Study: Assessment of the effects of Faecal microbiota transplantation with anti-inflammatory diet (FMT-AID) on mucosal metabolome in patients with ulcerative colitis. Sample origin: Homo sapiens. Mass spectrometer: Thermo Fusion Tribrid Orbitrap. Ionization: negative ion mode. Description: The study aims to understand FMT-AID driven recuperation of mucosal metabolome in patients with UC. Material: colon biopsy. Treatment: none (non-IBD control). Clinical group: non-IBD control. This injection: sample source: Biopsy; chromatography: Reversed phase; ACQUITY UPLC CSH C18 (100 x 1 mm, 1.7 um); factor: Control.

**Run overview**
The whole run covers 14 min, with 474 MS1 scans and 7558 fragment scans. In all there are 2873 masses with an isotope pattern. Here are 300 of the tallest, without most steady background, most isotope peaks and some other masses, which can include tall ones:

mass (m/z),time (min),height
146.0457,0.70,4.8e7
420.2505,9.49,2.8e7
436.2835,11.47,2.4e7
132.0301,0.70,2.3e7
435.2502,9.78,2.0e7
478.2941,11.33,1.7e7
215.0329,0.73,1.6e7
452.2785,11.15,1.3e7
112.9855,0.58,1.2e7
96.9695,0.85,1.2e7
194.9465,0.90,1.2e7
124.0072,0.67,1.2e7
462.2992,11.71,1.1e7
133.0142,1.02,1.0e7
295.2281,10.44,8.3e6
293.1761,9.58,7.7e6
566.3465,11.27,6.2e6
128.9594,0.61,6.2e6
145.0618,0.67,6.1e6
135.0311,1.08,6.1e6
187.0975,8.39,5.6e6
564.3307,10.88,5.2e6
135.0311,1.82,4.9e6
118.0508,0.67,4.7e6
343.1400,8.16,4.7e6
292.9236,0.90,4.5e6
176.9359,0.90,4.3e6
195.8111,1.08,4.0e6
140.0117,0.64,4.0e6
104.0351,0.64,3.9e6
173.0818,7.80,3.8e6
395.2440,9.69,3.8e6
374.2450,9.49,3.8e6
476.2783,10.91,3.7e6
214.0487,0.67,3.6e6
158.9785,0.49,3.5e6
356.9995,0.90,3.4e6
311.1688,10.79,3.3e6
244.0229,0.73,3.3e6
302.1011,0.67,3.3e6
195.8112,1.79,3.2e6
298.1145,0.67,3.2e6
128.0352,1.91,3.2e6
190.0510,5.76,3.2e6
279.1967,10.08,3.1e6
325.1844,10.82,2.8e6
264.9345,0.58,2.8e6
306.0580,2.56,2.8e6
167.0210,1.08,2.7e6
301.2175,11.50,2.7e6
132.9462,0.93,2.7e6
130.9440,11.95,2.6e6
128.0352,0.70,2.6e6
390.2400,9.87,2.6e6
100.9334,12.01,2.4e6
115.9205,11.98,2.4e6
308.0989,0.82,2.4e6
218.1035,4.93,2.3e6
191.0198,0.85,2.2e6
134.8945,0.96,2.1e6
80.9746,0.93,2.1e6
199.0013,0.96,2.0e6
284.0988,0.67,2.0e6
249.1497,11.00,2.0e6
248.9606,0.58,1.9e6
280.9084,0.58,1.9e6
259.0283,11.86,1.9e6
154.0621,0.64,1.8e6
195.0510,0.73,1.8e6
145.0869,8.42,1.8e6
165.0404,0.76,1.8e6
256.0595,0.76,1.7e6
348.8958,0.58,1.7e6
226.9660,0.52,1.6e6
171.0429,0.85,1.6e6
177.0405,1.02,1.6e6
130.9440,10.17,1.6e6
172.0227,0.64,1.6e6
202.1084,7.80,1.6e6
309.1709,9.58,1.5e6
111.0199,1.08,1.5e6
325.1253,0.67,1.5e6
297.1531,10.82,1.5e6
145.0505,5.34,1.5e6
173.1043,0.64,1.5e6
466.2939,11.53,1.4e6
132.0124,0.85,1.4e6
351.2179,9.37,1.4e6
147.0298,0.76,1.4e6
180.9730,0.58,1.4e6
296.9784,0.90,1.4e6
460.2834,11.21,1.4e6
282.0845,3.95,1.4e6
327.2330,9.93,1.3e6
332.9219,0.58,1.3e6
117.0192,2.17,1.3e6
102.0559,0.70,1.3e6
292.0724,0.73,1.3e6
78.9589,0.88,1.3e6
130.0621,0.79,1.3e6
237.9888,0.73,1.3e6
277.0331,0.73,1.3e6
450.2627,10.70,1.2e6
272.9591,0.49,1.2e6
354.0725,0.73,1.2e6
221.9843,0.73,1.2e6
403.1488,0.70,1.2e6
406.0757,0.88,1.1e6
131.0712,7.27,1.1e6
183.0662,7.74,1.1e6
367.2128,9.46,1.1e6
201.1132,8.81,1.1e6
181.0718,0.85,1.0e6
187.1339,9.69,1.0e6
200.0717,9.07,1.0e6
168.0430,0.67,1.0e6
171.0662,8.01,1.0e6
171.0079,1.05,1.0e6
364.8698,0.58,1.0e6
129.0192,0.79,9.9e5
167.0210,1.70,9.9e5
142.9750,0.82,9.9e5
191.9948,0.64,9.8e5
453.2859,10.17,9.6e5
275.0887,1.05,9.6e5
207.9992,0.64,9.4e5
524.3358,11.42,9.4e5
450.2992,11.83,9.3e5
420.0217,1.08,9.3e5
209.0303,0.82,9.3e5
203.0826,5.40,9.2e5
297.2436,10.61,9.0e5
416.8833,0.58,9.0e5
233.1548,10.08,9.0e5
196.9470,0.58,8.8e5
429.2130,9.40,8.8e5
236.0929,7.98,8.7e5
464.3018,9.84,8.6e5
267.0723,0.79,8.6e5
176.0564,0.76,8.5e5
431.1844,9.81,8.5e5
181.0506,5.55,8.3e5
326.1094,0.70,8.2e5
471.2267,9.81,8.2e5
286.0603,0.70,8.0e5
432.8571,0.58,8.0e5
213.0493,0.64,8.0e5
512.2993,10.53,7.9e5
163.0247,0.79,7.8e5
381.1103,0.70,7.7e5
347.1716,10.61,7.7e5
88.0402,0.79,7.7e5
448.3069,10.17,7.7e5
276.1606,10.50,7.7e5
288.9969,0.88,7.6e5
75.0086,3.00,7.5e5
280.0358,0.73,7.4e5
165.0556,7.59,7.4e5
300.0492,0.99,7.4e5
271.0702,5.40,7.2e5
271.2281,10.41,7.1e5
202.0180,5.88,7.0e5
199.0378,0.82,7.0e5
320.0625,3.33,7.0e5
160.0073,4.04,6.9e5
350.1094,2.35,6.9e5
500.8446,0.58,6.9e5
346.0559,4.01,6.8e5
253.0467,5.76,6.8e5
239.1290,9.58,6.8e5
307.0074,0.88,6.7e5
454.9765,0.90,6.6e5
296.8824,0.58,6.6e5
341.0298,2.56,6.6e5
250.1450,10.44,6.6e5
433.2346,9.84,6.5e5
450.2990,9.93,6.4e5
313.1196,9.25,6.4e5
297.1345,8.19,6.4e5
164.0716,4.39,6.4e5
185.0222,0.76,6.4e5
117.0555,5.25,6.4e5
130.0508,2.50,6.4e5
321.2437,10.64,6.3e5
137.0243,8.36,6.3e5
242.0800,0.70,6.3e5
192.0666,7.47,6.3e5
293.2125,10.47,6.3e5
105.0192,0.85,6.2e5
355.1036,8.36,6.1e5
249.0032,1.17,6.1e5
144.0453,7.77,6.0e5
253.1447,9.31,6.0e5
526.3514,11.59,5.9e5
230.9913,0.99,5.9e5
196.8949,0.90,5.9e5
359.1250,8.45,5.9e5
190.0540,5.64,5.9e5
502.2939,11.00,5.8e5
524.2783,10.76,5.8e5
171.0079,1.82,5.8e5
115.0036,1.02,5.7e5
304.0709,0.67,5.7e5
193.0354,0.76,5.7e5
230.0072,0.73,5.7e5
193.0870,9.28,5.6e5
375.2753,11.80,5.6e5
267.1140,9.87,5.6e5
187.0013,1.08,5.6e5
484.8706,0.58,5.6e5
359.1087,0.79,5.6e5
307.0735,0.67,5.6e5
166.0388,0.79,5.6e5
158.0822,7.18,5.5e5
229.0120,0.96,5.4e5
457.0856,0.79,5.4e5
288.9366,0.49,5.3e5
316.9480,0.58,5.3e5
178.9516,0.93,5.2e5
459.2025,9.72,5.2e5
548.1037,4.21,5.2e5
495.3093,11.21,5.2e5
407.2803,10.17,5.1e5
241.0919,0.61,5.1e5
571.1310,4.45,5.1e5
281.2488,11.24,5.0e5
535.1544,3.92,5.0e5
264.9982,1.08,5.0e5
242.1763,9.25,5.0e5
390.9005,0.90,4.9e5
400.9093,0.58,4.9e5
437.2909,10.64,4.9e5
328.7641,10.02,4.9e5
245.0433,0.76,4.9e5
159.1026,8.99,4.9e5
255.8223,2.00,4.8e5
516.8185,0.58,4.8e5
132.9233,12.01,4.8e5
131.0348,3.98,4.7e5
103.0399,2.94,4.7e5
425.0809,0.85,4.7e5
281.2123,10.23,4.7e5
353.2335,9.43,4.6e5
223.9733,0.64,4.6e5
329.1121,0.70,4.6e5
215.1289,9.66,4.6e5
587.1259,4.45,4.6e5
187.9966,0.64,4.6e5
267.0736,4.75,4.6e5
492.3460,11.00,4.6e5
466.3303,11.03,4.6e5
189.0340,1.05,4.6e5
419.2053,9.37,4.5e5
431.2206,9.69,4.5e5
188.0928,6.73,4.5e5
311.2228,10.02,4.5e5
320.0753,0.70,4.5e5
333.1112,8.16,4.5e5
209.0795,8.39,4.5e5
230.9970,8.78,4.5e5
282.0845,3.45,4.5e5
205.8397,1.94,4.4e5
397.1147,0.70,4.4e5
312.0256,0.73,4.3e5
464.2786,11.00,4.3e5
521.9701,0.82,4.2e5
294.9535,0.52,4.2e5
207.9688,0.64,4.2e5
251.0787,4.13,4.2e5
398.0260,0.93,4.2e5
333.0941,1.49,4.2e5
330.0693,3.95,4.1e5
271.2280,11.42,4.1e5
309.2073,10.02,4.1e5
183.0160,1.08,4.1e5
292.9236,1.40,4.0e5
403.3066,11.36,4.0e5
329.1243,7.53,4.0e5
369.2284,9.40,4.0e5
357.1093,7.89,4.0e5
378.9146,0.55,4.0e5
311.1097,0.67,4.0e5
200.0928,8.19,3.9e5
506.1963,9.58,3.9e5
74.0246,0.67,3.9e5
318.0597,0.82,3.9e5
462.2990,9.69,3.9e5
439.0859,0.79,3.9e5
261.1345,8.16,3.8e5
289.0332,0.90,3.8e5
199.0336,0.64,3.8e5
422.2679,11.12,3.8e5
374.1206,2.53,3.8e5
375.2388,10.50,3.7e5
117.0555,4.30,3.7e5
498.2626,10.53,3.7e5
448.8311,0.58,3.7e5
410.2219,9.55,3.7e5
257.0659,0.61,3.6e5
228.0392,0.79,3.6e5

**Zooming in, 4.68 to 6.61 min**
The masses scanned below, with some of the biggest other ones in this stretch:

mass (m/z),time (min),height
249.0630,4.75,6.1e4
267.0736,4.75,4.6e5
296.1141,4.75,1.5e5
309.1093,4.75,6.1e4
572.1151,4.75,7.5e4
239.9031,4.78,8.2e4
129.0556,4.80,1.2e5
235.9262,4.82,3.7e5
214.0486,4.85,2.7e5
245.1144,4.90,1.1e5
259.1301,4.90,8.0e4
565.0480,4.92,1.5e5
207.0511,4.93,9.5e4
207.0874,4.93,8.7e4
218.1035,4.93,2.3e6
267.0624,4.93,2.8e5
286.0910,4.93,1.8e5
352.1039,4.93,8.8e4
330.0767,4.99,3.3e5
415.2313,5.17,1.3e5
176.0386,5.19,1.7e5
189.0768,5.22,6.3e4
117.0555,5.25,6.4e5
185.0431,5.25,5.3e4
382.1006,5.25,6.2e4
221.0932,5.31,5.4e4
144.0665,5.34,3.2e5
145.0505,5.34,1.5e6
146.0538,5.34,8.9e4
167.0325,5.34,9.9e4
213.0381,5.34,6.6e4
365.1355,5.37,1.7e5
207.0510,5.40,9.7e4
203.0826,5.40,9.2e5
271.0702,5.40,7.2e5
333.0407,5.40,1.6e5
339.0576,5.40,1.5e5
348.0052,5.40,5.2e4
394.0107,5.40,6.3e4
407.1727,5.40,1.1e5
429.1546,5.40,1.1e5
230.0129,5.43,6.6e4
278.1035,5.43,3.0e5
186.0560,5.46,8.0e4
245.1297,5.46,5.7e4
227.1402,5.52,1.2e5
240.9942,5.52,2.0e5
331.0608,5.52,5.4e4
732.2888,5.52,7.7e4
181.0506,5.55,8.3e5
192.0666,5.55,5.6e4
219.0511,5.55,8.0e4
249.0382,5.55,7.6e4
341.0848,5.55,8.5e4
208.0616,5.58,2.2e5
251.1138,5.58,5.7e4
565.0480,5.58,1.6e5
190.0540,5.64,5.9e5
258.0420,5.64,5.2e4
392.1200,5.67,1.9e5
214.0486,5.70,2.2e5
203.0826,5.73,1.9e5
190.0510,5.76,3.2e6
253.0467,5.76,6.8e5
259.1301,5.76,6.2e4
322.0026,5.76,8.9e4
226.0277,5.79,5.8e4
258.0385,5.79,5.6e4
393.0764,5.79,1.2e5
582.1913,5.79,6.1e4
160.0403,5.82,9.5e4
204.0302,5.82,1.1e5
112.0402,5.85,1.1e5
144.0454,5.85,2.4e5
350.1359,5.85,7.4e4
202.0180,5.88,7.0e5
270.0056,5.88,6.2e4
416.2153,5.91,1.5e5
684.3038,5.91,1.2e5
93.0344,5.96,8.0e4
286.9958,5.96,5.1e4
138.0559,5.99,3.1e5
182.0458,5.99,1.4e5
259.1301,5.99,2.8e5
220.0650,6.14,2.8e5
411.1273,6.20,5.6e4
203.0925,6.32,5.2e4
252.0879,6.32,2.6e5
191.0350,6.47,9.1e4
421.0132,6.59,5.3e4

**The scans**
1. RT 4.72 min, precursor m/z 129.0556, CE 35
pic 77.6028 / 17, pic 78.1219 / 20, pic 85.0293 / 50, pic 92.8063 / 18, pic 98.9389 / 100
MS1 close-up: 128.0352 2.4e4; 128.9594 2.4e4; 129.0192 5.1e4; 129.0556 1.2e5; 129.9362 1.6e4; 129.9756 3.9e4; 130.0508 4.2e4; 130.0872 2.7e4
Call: Ion formula probably C6H9O3-. This scan alone may not settle the call. Much of the strong signal is not assigned to this ion.

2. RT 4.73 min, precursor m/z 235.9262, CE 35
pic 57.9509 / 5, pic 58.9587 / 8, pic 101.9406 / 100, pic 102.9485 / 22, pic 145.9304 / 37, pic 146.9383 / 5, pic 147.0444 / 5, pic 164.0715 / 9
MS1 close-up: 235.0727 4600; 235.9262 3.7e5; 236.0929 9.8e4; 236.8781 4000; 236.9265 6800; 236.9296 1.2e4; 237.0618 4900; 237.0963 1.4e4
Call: Reads as inorganic or metal-containing ion.

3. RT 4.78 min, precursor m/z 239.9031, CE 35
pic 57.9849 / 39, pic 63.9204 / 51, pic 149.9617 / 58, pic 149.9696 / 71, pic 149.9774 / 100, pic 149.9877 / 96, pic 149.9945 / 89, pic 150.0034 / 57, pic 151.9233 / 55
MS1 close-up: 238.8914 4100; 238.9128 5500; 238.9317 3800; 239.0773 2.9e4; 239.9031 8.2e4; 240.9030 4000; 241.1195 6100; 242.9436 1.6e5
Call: Reads as inorganic or metal-containing ion.

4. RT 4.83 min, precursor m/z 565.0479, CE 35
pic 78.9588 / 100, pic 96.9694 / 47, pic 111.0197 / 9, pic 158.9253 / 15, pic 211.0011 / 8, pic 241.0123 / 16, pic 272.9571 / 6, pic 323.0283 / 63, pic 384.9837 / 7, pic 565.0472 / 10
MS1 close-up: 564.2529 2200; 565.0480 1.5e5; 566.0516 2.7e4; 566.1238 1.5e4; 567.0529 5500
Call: Neutral formula C15H24N2O17P2 ([M-H]-); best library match Uridine diphosphate glucose, SMILES O=c1nc(O)ccn1C1OC(COP(=O)(O)OP(=O)(O)OC2OC(CO)C(O)C(O)C2O)C(O)C1O. A positional isomer or stereoisomer could give the same spectrum.
Peak assignments:
  565.0472 C15H23N2O17P2- precursor
  384.9837 C9H11N2O11P2- (loss of C6H12O6)
  323.0283 C9H12N2O9P-
  211.0011 C5H8O7P-
  111.0197 C4H3N2O2-
  96.9694 H2O4P-
  78.9588 O3P-

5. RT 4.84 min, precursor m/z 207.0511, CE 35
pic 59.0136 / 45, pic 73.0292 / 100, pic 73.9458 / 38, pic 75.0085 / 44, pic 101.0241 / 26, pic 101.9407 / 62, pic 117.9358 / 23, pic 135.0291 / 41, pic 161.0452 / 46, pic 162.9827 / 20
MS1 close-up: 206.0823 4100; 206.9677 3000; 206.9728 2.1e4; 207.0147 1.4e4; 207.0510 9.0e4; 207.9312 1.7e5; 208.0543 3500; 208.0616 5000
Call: Composition C7H11O7-; not identified further.
Peak assignments:
  161.0452 C6H9O5- (loss of CH2O2)
  135.0291 C4H7O5- (loss of C3H4O2)
  101.0241 C4H5O3- (loss of C3H6O4)
  75.0085 C2H3O3- (loss of C5H8O4)
  73.0292 C3H5O2- (loss of C4H6O5)
  59.0136 C2H3O2- (loss of C5H8O5)

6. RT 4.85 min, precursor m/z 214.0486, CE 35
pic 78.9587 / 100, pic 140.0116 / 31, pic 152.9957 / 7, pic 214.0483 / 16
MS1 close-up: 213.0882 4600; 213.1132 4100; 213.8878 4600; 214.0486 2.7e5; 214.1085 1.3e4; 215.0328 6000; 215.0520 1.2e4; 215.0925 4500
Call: Composition C5H13NO6P-; not identified further. Likely class: Glycerophospholipids.
Peak assignments:
  214.0483 C5H13NO6P- precursor
  152.9957 C3H6O5P- (loss of C2H7NO)
  140.0116 C2H7NO4P- (loss of C3H6O2)
  78.9587 O3P- (loss of C5H13NO3)

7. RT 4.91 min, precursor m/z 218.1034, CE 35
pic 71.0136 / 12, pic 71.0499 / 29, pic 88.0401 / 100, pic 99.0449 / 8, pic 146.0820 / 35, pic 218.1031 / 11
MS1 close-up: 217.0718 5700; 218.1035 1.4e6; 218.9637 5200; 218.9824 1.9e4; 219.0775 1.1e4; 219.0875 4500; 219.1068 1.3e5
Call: [M-H]-, C9H17NO5, CC(C)(CO)C(O)C(=O)NCCC(=O)O, pantothenic acid [level 2].
Peak assignments:
  218.1031 C9H16NO5- precursor
  146.0820 C6H12NO3- from *NC(=O)C(O)C(C)(C)CO
  99.0449 C5H7O2- (loss of C4H9NO3)
  88.0401 C3H6NO2- (loss of C6H10O3)
  71.0499 C4H7O- from *C(C)(C)CO
  71.0136 C3H3O2- (loss of C6H13NO3)

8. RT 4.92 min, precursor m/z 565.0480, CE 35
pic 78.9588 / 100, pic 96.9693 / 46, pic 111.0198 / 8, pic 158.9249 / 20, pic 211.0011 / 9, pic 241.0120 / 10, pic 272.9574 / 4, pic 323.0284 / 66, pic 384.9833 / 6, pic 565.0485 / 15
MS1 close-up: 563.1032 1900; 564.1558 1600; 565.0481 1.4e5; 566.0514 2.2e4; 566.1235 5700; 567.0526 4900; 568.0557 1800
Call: C15H24N2O17P2, seen as [M-H]-. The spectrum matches Uridine diphosphate glucose, O=c1nc(O)ccn1C1OC(COP(=O)(O)OP(=O)(O)OC2OC(CO)C(O)C(O)C2O)C(O)C1O (MSI level 2). Regioisomers cannot be ruled out by MS2.
Peak assignments:
  565.0485 C15H23N2O17P2- precursor
  384.9833 C9H11N2O11P2- (loss of C6H12O6)
  323.0284 C9H12N2O9P-
  241.0120 C6H10O8P-
  211.0011 C5H8O7P-
  111.0198 C4H3N2O2-
  96.9693 H2O4P-
  78.9588 O3P-

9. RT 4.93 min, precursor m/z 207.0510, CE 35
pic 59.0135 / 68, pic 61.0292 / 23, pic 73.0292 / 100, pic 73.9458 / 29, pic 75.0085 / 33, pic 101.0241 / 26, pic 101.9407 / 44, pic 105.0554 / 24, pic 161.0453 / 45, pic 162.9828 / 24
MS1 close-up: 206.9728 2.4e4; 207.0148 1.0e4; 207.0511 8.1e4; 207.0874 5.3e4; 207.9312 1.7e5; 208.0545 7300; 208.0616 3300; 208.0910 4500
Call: Composition C7H11O7-; not identified further.
Peak assignments:
  161.0453 C6H9O5- (loss of CH2O2)
  105.0554 C4H9O3- (loss of C3H2O4)
  101.0241 C4H5O3- (loss of C3H6O4)
  75.0085 C2H3O3- (loss of C5H8O4)
  73.0292 C3H5O2- (loss of C4H6O5)
  61.0292 C2H5O2- (loss of C5H6O5)
  59.0135 C2H3O2- (loss of C5H8O5)

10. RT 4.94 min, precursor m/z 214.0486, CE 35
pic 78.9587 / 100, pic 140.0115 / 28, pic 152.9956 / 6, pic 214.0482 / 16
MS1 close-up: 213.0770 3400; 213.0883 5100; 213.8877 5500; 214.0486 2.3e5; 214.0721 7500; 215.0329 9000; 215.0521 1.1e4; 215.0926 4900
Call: Composition C5H13NO6P-; not identified further.
Peak assignments:
  214.0482 C5H13NO6P- precursor
  152.9956 C3H6O5P- (loss of C2H7NO)
  140.0115 C2H7NO4P- (loss of C3H6O2)
  78.9587 O3P- (loss of C5H13NO3)

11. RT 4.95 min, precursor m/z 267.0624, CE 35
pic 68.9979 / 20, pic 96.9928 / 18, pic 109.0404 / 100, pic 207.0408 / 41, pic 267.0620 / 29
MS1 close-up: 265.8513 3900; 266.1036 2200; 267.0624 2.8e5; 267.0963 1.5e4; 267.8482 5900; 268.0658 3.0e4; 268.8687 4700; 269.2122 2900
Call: Ion formula probably C11H11N2O6-.
Peak assignments:
  267.0620 C11H11N2O6- precursor
  207.0408 C9H7N2O4- (loss of C2H4O2)
  109.0404 C5H5N2O- (loss of C6H6O5)
  96.9928 C4HO3- (loss of C7H10N2O3)
  68.9979 C3HO2- (loss of C8H10N2O4)

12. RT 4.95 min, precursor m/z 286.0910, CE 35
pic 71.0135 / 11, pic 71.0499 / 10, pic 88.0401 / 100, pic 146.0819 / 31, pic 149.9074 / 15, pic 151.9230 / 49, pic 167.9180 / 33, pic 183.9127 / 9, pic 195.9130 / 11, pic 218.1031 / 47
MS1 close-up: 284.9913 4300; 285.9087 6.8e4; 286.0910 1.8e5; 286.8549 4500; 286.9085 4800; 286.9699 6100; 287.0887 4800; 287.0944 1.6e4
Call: Elutes with scan 7, and the two masses fit one molecule, C9H17NO5, as [M-H]- there and [M-H+HCOONa]- here. So this ion is probably C10H17NNaO7-.
Peak assignments:
  218.1031 C9H16NO5- (loss of CHNaO2)
  146.0819 C6H12NO3- (loss of C4H5NaO4)
  88.0401 C3H6NO2- (loss of C7H11NaO5)
  71.0499 C4H7O-
  71.0135 C3H3O2-

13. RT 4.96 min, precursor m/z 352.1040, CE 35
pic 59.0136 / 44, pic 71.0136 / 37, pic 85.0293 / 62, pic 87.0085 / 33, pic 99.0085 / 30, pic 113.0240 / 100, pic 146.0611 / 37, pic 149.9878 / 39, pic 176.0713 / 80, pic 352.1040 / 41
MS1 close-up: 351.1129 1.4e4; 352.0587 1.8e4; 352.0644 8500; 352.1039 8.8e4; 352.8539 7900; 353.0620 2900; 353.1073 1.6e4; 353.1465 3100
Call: Composition C16H18NO8-; not identified further.
Peak assignments:
  352.1040 C16H18NO8- precursor
  176.0713 C10H10NO2- (loss of C6H8O6)
  146.0611 C9H8NO-
  113.0240 C5H5O3-
  99.0085 C4H3O3-
  87.0085 C3H3O3-
  85.0293 C4H5O2-
  71.0136 C3H3O2-
  59.0136 C2H3O2-

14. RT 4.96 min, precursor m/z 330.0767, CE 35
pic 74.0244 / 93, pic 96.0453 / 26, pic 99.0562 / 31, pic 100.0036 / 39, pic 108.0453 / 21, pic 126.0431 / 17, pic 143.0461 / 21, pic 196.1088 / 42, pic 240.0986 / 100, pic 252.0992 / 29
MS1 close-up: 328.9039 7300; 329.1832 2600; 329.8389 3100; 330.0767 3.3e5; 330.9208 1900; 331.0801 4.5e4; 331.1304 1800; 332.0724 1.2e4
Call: Ion C12H16N3O6S-, likely [M-H]- of C12H17N3O6S; structure open. Likely class: Carboxylic acids and derivatives.
Peak assignments:
  252.0992 C11H14N3O4- (loss of CH2O2S)
  240.0986 C10H14N3O4- (loss of C2H2O2S)
  196.1088 C9H14N3O2- (loss of C3H2O4S)
  143.0461 C5H7N2O3- (loss of C7H9NO3S)
  126.0431 C5H6N2O2-•
  108.0453 C6H6NO-
  100.0036 C3H2NO3-
  99.0562 C4H7N2O-
  96.0453 C5H6NO-
  74.0244 C2H4NO2-

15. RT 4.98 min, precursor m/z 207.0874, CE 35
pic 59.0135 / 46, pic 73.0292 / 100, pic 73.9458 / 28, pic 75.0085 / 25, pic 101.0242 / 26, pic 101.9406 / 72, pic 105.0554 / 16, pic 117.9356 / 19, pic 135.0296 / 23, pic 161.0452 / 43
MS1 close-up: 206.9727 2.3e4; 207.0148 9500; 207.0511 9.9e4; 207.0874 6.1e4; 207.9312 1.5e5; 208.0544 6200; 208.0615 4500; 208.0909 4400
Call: Composition C8H15O6-; not identified further.
Peak assignments:
  161.0452 C6H9O5- (loss of C2H6O)
  135.0296 C4H7O5- (loss of C4H8O)
  105.0554 C4H9O3- (loss of C4H6O3)
  101.0242 C4H5O3- (loss of C4H10O3)
  75.0085 C2H3O3- (loss of C6H12O3)
  73.0292 C3H5O2- (loss of C5H10O4)
  59.0135 C2H3O2- (loss of C6H12O4)

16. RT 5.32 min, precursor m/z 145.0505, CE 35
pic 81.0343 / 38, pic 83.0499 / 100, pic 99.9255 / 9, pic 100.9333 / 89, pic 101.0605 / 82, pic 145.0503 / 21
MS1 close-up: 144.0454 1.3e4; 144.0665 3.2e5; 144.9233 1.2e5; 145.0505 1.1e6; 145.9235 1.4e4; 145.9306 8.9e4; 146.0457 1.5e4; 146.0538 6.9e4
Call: Composition C6H9O4-; not identified further. Likely class: Fatty Acyls.
Peak assignments:
  145.0503 C6H9O4- precursor
  101.0605 C5H9O2- (loss of CO2)
  83.0499 C5H7O- (loss of CH2O3)
  81.0343 C5H5O- (loss of CH2O2 + H2O)

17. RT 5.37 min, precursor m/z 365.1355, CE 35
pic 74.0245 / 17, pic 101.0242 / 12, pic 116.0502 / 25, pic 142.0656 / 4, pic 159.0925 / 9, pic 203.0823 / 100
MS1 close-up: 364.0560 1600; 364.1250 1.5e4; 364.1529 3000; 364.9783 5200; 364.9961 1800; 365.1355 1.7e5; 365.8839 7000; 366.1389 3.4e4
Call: Ion C17H21N2O7-, likely [M-H]- of C17H22N2O7; structure open. Likely class: Carboxylic acids and derivatives.
Peak assignments:
  203.0823 C11H11N2O2- (loss of C6H10O5)
  159.0925 C10H11N2-
  142.0656 C10H8N-
  116.0502 C8H6N-
  101.0242 C4H5O3-
  74.0245 C2H4NO2-
Chance of each structure for C17H22N2O7 [M-H]-:
  7% 1-beta-D-Glucopyranosyl-L-tryptophan, NC(Cc1cn(C2OC(CO)C(O)C(O)C2O)c2ccccc12)C(=O)O
  5% N-(1-Deoxy-1-fructosyl)tryptophan, O=C(O)C(Cc1c[nH]c2ccccc12)NCC1(O)OC(CO)C(O)C1O
  5% NC(Cc1c[nH]c2ccccc12)C(=O)OCC1OC(O)C(O)C(O)C1O
  3% NC(Cc1c[nH]c2ccccc12)C(=O)OCC1OC(O)(CO)C(O)C1O
  3% NC(Cc1c[nH]c2ccccc12)C(=O)OC1C(O)OC(CO)C(O)C1O
  77% something else

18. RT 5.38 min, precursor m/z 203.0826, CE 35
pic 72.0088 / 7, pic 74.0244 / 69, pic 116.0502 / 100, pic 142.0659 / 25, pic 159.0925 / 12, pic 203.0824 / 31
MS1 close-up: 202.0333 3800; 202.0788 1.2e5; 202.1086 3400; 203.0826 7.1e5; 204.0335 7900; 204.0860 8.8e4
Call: Putatively Tryptophan (C11H12N2O2, [M-H]-): NC(Cc1c[nH]c2ccccc12)C(=O)O.
Peak assignments:
  203.0824 C11H11N2O2- precursor
  159.0925 C10H11N2- (loss of CO2)
  142.0659 C10H8N- (loss of CH3NO2)
  116.0502 C8H6N- from *c1c[nH]c2ccccc12
  74.0244 C2H4NO2- glycinate
  72.0088 C2H2NO2- (loss of C9H9N)

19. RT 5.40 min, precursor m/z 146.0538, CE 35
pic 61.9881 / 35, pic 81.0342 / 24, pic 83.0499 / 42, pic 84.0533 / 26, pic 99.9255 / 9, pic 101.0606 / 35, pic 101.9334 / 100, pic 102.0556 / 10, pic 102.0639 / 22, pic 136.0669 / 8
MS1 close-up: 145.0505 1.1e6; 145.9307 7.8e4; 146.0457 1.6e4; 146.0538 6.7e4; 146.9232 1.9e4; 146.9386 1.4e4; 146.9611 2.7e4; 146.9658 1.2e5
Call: Ion formula probably C6H9O4-. The selected precursor is its M+1 isotope peak. The spectrum may be mixed.

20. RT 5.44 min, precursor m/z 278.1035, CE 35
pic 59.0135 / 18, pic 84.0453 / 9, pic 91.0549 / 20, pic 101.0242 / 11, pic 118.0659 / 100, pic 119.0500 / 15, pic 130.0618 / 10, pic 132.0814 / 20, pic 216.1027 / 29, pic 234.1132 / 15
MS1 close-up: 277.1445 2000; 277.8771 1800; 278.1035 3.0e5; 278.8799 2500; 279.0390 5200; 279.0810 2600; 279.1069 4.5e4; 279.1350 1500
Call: Ion C14H16NO5-, likely [M-H]- of C14H17NO5; structure open.
Peak assignments:
  234.1132 C13H16NO3- (loss of CO2)
  216.1027 C13H14NO2- (loss of CH2O3)
  132.0814 C9H10N- (loss of C5H6O5)
  119.0500 C8H7O- (loss of C6H9NO4)
  118.0659 C8H8N- (loss of C6H8O5)
  101.0242 C4H5O3- (loss of C10H11NO2)
  91.0549 C7H7- (loss of C7H9NO5)
  84.0453 C4H6NO- (loss of C10H10O4)
  59.0135 C2H3O2-
Chance of each structure for C14H17NO5 [M-H]-:
  13% O=C(O)C(Cc1ccccc1)N1CC(O)CC1C(=O)O (in silico)
  5% 2-[[3-(carboxymethyl)morpholin-4-yl]methyl]benzoic acid, O=C(O)CC1COCCN1Cc1ccccc1C(=O)O
  82% something else

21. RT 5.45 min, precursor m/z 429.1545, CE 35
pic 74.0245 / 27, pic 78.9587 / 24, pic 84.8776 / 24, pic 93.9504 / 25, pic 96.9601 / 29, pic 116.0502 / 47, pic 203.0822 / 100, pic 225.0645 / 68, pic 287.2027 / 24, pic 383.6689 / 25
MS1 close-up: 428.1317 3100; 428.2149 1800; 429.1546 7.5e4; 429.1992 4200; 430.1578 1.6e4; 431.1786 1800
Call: Appears at about the same time as scan 18, and together they fit one molecule, C11H12N2O2, as [M-H]- there and [2M+Na-2H]- here. The ion is then C22H22N4NaO4-.

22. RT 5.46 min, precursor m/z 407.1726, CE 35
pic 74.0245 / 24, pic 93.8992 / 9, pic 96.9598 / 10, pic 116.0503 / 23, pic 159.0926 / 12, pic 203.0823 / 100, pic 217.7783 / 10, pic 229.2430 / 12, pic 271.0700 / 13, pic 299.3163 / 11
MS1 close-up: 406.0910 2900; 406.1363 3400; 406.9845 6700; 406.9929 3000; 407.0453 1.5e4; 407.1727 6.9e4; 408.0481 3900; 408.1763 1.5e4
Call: Comes out with scan 18, and together they fit one molecule, C11H12N2O2, as [M-H]- there and [2M-H]- here. That would make the ion C22H23N4O4-.
Peak assignments:
  203.0823 C11H11N2O2-
  159.0926 C10H11N2-
  116.0503 C8H6N-
  74.0245 C2H4NO2-

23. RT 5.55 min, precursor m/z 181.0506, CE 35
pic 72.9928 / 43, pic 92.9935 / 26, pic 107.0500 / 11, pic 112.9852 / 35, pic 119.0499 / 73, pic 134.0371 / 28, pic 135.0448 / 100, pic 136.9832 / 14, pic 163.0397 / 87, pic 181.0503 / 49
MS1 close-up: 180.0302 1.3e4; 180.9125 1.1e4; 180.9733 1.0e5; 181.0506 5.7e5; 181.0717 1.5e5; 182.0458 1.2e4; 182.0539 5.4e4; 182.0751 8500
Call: Composition C9H9O4-; not identified further.
Peak assignments:
  181.0503 C9H9O4- precursor
  163.0397 C9H7O3- (loss of H2O)
  135.0448 C8H7O2- (loss of CH2O2)
  134.0371 C8H6O2-•
  119.0499 C8H7O- (loss of CH2O3)
  107.0500 C7H7O- (loss of C2H2O3)
  72.9928 C2HO3- (loss of C7H8O)

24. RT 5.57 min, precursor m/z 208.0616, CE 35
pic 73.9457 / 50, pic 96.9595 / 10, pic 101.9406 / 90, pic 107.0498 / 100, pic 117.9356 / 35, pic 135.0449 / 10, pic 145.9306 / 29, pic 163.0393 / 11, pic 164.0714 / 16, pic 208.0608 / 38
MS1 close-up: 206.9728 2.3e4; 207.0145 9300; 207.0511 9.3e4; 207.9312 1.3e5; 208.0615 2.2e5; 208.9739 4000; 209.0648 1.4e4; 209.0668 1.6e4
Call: Composition C10H10NO4-; not identified further. Another ion of the same compound would help confirm this. Much of the strong signal is not assigned to this ion.

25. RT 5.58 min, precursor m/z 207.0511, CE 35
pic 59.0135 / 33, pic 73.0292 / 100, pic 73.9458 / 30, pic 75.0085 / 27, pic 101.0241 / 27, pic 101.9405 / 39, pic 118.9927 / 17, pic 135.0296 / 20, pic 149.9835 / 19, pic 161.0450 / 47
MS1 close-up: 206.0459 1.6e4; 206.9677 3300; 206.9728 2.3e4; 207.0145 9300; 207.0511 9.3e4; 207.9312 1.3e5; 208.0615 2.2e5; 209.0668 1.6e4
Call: Composition C7H11O7-; not identified further.
Peak assignments:
  161.0450 C6H9O5- (loss of CH2O2)
  135.0296 C4H7O5- (loss of C3H4O2)
  101.0241 C4H5O3- (loss of C3H6O4)
  75.0085 C2H3O3- (loss of C5H8O4)
  73.0292 C3H5O2- (loss of C4H6O5)
  59.0135 C2H3O2- (loss of C5H8O5)

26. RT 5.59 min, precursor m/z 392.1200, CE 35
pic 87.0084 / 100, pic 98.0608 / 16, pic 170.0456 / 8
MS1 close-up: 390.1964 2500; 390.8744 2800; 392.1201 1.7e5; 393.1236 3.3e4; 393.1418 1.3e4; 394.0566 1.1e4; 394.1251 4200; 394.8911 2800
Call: Ion C15H22NO11-, likely [M-H]- of C15H23NO11; structure open. Likely class: Organooxygen compounds.
Peak assignments:
  170.0456 C7H8NO4-
  98.0608 C5H8NO-
  87.0084 C3H3O3-
Chance of each structure for C15H23NO11 [M-H]-:
  18% CC(=O)NC1C(O)CC(O)(C(=O)O)OC1C(O)C(COC(C)=O)OC(C)=O
  12% CC(=O)NC1C(O)CC(O)(C(=O)O)OC1C(OC(C)=O)C(O)COC(C)=O
  3% CC(=O)NC(C(O)CC(=O)C(=O)O)C(O)C(OC(C)=O)C(O)COC(C)=O
  67% something else

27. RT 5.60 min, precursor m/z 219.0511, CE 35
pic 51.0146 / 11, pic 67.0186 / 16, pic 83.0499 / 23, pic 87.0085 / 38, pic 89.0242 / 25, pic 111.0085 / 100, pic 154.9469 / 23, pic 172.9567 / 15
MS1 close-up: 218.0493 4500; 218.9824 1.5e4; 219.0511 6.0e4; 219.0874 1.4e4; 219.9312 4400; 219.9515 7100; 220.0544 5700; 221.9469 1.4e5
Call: Ion C8H11O7-, likely [M-H]- of C8H12O7; structure open.
Peak assignments:
  111.0085 C5H3O3- (loss of C3H8O4)
  89.0242 C3H5O3- (loss of C5H6O4)
  87.0085 C3H3O3- (loss of C5H8O4)
  83.0499 C5H7O- (loss of C3H4O6)
  67.0186 C4H3O- (loss of C4H8O6)

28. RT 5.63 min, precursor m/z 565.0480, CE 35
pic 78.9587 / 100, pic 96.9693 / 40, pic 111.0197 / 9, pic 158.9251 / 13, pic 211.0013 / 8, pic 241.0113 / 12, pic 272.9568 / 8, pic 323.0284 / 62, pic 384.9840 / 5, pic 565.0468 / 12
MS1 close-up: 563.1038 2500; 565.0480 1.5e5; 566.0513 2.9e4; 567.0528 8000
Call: Neutral formula C15H24N2O17P2 ([M-H]-); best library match Uridine diphosphate glucose, SMILES O=c1nc(O)ccn1C1OC(COP(=O)(O)OP(=O)(O)OC2OC(CO)C(O)C(O)C2O)C(O)C1O. Stereochemistry is not determined.
Peak assignments:
  565.0468 C15H23N2O17P2- precursor
  384.9840 C9H11N2O11P2- (loss of C6H12O6)
  323.0284 C9H12N2O9P-
  241.0113 C6H10O8P-
  211.0013 C5H8O7P-
  111.0197 C4H3N2O2-
  96.9693 H2O4P-
  78.9587 O3P-

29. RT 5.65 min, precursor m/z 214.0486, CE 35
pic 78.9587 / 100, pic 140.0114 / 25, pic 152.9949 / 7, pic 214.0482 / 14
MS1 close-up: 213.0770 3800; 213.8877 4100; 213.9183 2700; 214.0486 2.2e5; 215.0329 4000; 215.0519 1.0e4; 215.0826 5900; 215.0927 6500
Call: Composition C5H13NO6P-; not identified further.
Peak assignments:
  214.0482 C5H13NO6P- precursor
  152.9949 C3H6O5P- (loss of C2H7NO)
  140.0114 C2H7NO4P- (loss of C3H6O2)
  78.9587 O3P- (loss of C5H13NO3)

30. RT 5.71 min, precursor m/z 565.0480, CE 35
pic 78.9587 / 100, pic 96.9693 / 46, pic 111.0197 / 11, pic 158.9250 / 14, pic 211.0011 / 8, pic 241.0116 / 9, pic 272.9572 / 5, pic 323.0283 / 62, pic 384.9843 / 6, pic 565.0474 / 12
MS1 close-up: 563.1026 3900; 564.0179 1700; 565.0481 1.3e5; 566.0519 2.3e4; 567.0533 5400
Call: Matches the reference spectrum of Uridine diphosphate glucose. Formula C15H24N2O17P2, ion [M-H]-, structure O=c1nc(O)ccn1C1OC(COP(=O)(O)OP(=O)(O)OC2OC(CO)C(O)C(O)C2O)C(O)C1O. No standard was run, so an isomer is possible.
Peak assignments:
  565.0474 C15H23N2O17P2- precursor
  384.9843 C9H11N2O11P2- (loss of C6H12O6)
  323.0283 C9H12N2O9P-
  241.0116 C6H10O8P-
  211.0011 C5H8O7P-
  111.0197 C4H3N2O2-
  96.9693 H2O4P-
  78.9587 O3P-

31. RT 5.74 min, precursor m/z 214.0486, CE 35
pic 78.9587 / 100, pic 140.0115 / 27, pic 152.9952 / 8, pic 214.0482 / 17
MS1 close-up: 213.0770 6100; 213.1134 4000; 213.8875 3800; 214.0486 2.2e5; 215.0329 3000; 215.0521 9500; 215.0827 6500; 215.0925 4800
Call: Composition C5H13NO6P-; not identified further.
Peak assignments:
  214.0482 C5H13NO6P- precursor
  152.9952 C3H6O5P- (loss of C2H7NO)
  140.0115 C2H7NO4P- (loss of C3H6O2)
  78.9587 O3P- (loss of C5H13NO3)

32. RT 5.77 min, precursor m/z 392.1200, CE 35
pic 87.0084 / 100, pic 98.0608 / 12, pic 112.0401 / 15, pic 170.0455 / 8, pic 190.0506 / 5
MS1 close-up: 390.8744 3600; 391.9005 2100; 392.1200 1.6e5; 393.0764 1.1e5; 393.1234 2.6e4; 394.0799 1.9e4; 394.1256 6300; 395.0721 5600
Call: Composition C15H22NO11-; not identified further.
Peak assignments:
  190.0506 C10H8NO3-
  170.0455 C7H8NO4-
  112.0401 C5H6NO2-
  98.0608 C5H8NO-
  87.0084 C3H3O3-

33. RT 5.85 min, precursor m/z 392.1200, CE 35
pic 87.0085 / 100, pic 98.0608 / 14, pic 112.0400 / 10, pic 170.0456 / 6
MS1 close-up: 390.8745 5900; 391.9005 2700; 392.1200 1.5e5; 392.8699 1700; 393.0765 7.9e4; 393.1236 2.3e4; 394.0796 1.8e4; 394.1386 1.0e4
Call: Ion C15H22NO11-, likely [M-H]- of C15H23NO11; structure open.
Peak assignments:
  170.0456 C7H8NO4-
  112.0400 C5H6NO2-
  98.0608 C5H8NO-
  87.0085 C3H3O3-
Chance of each structure for C15H23NO11 [M-H]-:
  18% CC(=O)NC1C(O)CC(O)(C(=O)O)OC1C(O)C(COC(C)=O)OC(C)=O
  12% CC(=O)NC1C(O)CC(O)(C(=O)O)OC1C(OC(C)=O)C(O)COC(C)=O
  3% CC(=O)NC(C(O)CC(=O)C(=O)O)C(O)C(OC(C)=O)C(O)COC(C)=O
  67% something else

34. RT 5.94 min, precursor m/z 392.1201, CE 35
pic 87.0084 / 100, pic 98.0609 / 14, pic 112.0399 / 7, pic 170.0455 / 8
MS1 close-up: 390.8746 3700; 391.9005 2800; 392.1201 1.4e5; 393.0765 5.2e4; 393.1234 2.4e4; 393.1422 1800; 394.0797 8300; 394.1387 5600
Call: Ion C15H22NO11-, likely [M-H]- of C15H23NO11; structure open. Likely class: Organooxygen compounds.
Peak assignments:
  170.0455 C7H8NO4-
  112.0399 C5H6NO2-
  98.0609 C5H8NO-
  87.0084 C3H3O3-
Chance of each structure for C15H23NO11 [M-H]-:
  18% CC(=O)NC1C(O)CC(O)(C(=O)O)OC1C(O)C(COC(C)=O)OC(C)=O
  12% CC(=O)NC1C(O)CC(O)(C(=O)O)OC1C(OC(C)=O)C(O)COC(C)=O
  3% CC(=O)NC(C(O)CC(=O)C(=O)O)C(O)C(OC(C)=O)C(O)COC(C)=O
  67% something else

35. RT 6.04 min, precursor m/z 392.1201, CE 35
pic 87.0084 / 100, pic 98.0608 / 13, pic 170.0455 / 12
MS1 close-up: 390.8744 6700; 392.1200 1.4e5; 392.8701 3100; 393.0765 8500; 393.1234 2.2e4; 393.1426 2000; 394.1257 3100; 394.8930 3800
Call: Ion C15H22NO11-, likely [M-H]- of C15H23NO11; structure open.
Peak assignments:
  170.0455 C7H8NO4-
  98.0608 C5H8NO-
  87.0084 C3H3O3-
Chance of each structure for C15H23NO11 [M-H]-:
  18% CC(=O)NC1C(O)CC(O)(C(=O)O)OC1C(O)C(COC(C)=O)OC(C)=O
  12% CC(=O)NC1C(O)CC(O)(C(=O)O)OC1C(OC(C)=O)C(O)COC(C)=O
  3% CC(=O)NC(C(O)CC(=O)C(=O)O)C(O)C(OC(C)=O)C(O)COC(C)=O
  67% something else

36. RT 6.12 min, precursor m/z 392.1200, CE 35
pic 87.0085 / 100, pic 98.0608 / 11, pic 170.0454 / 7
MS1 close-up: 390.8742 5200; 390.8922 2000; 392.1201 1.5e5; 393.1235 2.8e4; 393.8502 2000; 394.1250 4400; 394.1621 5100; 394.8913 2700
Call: Ion C15H22NO11-, likely [M-H]- of C15H23NO11; structure open. Likely class: Organooxygen compounds.
Peak assignments:
  170.0454 C7H8NO4-
  98.0608 C5H8NO-
  87.0085 C3H3O3-
Chance of each structure for C15H23NO11 [M-H]-:
  18% CC(=O)NC1C(O)CC(O)(C(=O)O)OC1C(O)C(COC(C)=O)OC(C)=O
  12% CC(=O)NC1C(O)CC(O)(C(=O)O)OC1C(OC(C)=O)C(O)COC(C)=O
  3% CC(=O)NC(C(O)CC(=O)C(=O)O)C(O)C(OC(C)=O)C(O)COC(C)=O
  67% something else

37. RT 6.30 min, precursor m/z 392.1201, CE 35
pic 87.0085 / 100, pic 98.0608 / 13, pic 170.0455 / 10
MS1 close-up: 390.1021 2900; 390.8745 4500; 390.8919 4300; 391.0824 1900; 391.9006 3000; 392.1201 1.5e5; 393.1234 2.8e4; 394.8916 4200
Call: Ion C15H22NO11-, likely [M-H]- of C15H23NO11; structure open.
Peak assignments:
  170.0455 C7H8NO4-
  98.0608 C5H8NO-
  87.0085 C3H3O3-
Chance of each structure for C15H23NO11 [M-H]-:
  18% CC(=O)NC1C(O)CC(O)(C(=O)O)OC1C(O)C(COC(C)=O)OC(C)=O
  12% CC(=O)NC1C(O)CC(O)(C(=O)O)OC1C(OC(C)=O)C(O)COC(C)=O
  3% CC(=O)NC(C(O)CC(=O)C(=O)O)C(O)C(OC(C)=O)C(O)COC(C)=O
  67% something else

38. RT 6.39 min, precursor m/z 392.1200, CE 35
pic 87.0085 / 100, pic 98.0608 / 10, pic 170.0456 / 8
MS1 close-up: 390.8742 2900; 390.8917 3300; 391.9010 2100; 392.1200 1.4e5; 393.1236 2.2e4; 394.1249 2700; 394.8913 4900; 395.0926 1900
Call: Ion C15H22NO11-, likely [M-H]- of C15H23NO11; structure open. Likely class: Organooxygen compounds.
Peak assignments:
  170.0456 C7H8NO4-
  98.0608 C5H8NO-
  87.0085 C3H3O3-
Chance of each structure for C15H23NO11 [M-H]-:
  18% CC(=O)NC1C(O)CC(O)(C(=O)O)OC1C(O)C(COC(C)=O)OC(C)=O
  12% CC(=O)NC1C(O)CC(O)(C(=O)O)OC1C(OC(C)=O)C(O)COC(C)=O
  3% CC(=O)NC(C(O)CC(=O)C(=O)O)C(O)C(OC(C)=O)C(O)COC(C)=O
  67% something else

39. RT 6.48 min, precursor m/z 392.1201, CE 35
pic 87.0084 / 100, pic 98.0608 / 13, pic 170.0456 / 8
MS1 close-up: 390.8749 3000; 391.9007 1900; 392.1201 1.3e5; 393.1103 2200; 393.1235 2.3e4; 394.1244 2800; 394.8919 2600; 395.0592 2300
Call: Ion C15H22NO11-, likely [M-H]- of C15H23NO11; structure open.
Peak assignments:
  170.0456 C7H8NO4-
  98.0608 C5H8NO-
  87.0084 C3H3O3-
Chance of each structure for C15H23NO11 [M-H]-:
  18% CC(=O)NC1C(O)CC(O)(C(=O)O)OC1C(O)C(COC(C)=O)OC(C)=O
  12% CC(=O)NC1C(O)CC(O)(C(=O)O)OC1C(OC(C)=O)C(O)COC(C)=O
  3% CC(=O)NC(C(O)CC(=O)C(=O)O)C(O)C(OC(C)=O)C(O)COC(C)=O
  67% something else

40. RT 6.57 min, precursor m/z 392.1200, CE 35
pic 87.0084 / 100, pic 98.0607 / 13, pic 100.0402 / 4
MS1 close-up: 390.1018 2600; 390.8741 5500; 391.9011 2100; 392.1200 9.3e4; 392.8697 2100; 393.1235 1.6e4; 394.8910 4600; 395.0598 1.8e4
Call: Ion C15H22NO11-, likely [M-H]- of C15H23NO11; structure open. Likely class: Organooxygen compounds.
Peak assignments:
  100.0402 C4H6NO2-
  98.0607 C5H8NO-
  87.0084 C3H3O3-
Chance of each structure for C15H23NO11 [M-H]-:
  18% CC(=O)NC1C(O)CC(O)(C(=O)O)OC1C(O)C(COC(C)=O)OC(C)=O
  12% CC(=O)NC1C(O)CC(O)(C(=O)O)OC1C(OC(C)=O)C(O)COC(C)=O
  3% CC(=O)NC(C(O)CC(=O)C(=O)O)C(O)C(OC(C)=O)C(O)COC(C)=O
  67% something else

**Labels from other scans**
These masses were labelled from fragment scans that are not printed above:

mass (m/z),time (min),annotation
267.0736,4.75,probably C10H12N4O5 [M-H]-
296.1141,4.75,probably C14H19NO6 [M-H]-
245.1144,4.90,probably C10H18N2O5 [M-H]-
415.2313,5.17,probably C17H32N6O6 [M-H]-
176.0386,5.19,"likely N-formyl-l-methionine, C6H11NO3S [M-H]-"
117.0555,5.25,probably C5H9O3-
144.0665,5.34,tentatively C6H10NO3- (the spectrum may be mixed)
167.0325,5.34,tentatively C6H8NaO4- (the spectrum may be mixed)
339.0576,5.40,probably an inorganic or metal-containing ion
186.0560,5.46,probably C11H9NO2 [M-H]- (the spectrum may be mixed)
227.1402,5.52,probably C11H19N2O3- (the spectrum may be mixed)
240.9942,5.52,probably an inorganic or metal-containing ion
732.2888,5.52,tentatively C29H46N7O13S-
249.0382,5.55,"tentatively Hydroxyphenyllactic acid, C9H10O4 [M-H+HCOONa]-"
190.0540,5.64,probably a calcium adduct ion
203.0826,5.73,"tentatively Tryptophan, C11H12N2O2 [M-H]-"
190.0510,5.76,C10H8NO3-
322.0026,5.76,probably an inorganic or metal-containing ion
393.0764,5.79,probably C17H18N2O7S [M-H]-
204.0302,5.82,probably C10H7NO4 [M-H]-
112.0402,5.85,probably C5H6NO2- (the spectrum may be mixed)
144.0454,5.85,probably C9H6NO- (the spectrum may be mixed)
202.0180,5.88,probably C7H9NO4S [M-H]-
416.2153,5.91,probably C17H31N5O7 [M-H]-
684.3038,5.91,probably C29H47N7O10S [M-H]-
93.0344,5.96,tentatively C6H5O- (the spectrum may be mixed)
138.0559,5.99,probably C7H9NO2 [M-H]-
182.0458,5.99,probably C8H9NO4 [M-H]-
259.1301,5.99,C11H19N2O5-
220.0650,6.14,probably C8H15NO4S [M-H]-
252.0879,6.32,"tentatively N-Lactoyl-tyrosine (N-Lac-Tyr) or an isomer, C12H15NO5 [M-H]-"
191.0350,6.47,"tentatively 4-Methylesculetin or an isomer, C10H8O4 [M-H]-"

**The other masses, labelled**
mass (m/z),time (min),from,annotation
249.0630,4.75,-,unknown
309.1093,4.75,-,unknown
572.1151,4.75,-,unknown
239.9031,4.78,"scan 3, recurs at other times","probably an inorganic or metal-containing ion (perhaps background, or a peak's tail)"
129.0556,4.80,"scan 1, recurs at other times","tentatively C6H9O3- (the spectrum may be mixed) (perhaps background, or a peak's tail)"
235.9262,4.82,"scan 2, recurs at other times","probably an inorganic or metal-containing ion (perhaps background, or a peak's tail)"
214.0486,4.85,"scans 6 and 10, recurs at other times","C5H13NO6P- (perhaps background, or a peak's tail)"
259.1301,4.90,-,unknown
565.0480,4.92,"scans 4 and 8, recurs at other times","putatively Uridine diphosphate glucose or an isomer, C15H24N2O17P2 [M-H]- (perhaps background, or a peak's tail)"
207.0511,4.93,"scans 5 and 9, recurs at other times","C7H11O7- (perhaps background, or a peak's tail)"
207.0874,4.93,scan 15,C8H15O6-
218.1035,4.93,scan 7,"putatively pantothenic acid, C9H17NO5 [M-H]-"
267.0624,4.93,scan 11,tentatively C11H11N2O6-
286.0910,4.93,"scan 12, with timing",probably [M-H+HCOONa]- of the molecule that gives 218.1035 (putatively pantothenic acid)
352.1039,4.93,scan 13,C16H18NO8-
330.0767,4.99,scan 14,probably C12H17N3O6S [M-H]-
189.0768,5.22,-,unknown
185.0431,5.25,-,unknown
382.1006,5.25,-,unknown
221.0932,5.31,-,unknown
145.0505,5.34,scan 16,C6H9O4-
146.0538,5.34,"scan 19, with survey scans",probably an isotope peak of 145.0505
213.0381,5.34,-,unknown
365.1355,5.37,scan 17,probably C17H22N2O7 [M-H]-
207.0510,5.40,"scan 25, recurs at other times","C7H11O7- (perhaps background, or a peak's tail)"
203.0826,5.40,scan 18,"putatively Tryptophan, C11H12N2O2 [M-H]-"
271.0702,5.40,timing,probably [M-H+HCOONa]- of the molecule that gives 203.0826 (putatively Tryptophan)
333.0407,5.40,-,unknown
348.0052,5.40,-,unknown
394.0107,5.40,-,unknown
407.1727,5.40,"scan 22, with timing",probably [2M-H]- of the molecule that gives 203.0826 (putatively Tryptophan)
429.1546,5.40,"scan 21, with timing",probably [2M+Na-2H]- of the molecule that gives 203.0826 (putatively Tryptophan)
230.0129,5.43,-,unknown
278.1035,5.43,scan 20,probably C14H17NO5 [M-H]-
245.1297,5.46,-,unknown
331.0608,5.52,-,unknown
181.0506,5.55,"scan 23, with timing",probably [M-H]- of the molecule that gives 249.0382 (tentatively Hydroxyphenyllactic acid)
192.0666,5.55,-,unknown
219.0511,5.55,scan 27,probably C8H12O7 [M-H]-
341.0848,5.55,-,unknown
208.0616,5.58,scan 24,probably C10H10NO4- (the spectrum may be mixed)
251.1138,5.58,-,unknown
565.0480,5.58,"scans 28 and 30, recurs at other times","putatively Uridine diphosphate glucose or an isomer, C15H24N2O17P2 [M-H]- (perhaps background, or a peak's tail)"
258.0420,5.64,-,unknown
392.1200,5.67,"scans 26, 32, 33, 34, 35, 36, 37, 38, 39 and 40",probably C15H23NO11 [M-H]-
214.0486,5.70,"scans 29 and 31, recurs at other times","C5H13NO6P- (perhaps background, or a peak's tail)"
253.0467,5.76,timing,probably [M+NO3]- of the molecule that gives 190.0510 (C10H9NO3)
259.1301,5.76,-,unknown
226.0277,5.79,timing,probably [M+Cl]- of the molecule that gives 190.0510 (C10H9NO3)
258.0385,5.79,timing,probably [M-H+HCOONa]- of the molecule that gives 190.0510 (C10H9NO3)
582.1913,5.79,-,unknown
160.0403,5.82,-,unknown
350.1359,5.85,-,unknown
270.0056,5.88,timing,probably [M-H+HCOONa]- of the molecule that gives 202.0180 (C7H9NO4S)
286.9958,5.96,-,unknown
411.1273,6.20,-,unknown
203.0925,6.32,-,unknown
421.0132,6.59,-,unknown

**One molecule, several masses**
- At 4.93 min, 2 masses probably come from one molecule, putatively pantothenic acid (C9H17NO5): 218.1035 [M-H]- and 286.0910 [M-H+HCOONa]-.
- At 5.40 min, 4 masses probably come from one molecule, putatively Tryptophan (C11H12N2O2): 203.0826 [M-H]-, 271.0702 [M-H+HCOONa]-, 407.1727 [2M-H]- and 429.1546 [2M+Na-2H]-.
- At 5.55 min, 2 masses probably come from one molecule, tentatively Hydroxyphenyllactic acid (C9H10O4): 249.0382 [M-H+HCOONa]- and 181.0506 [M-H]-.
- At 5.76 min, 4 masses probably come from one molecule, C10H9NO3: 190.0510 [M-H]-, 226.0277 [M+Cl]-, 253.0467 [M+NO3]- and 258.0385 [M-H+HCOONa]-.
- At 5.88 min, 2 masses probably come from one molecule, C7H9NO4S: 202.0180 [M-H]- and 270.0056 [M-H+HCOONa]-.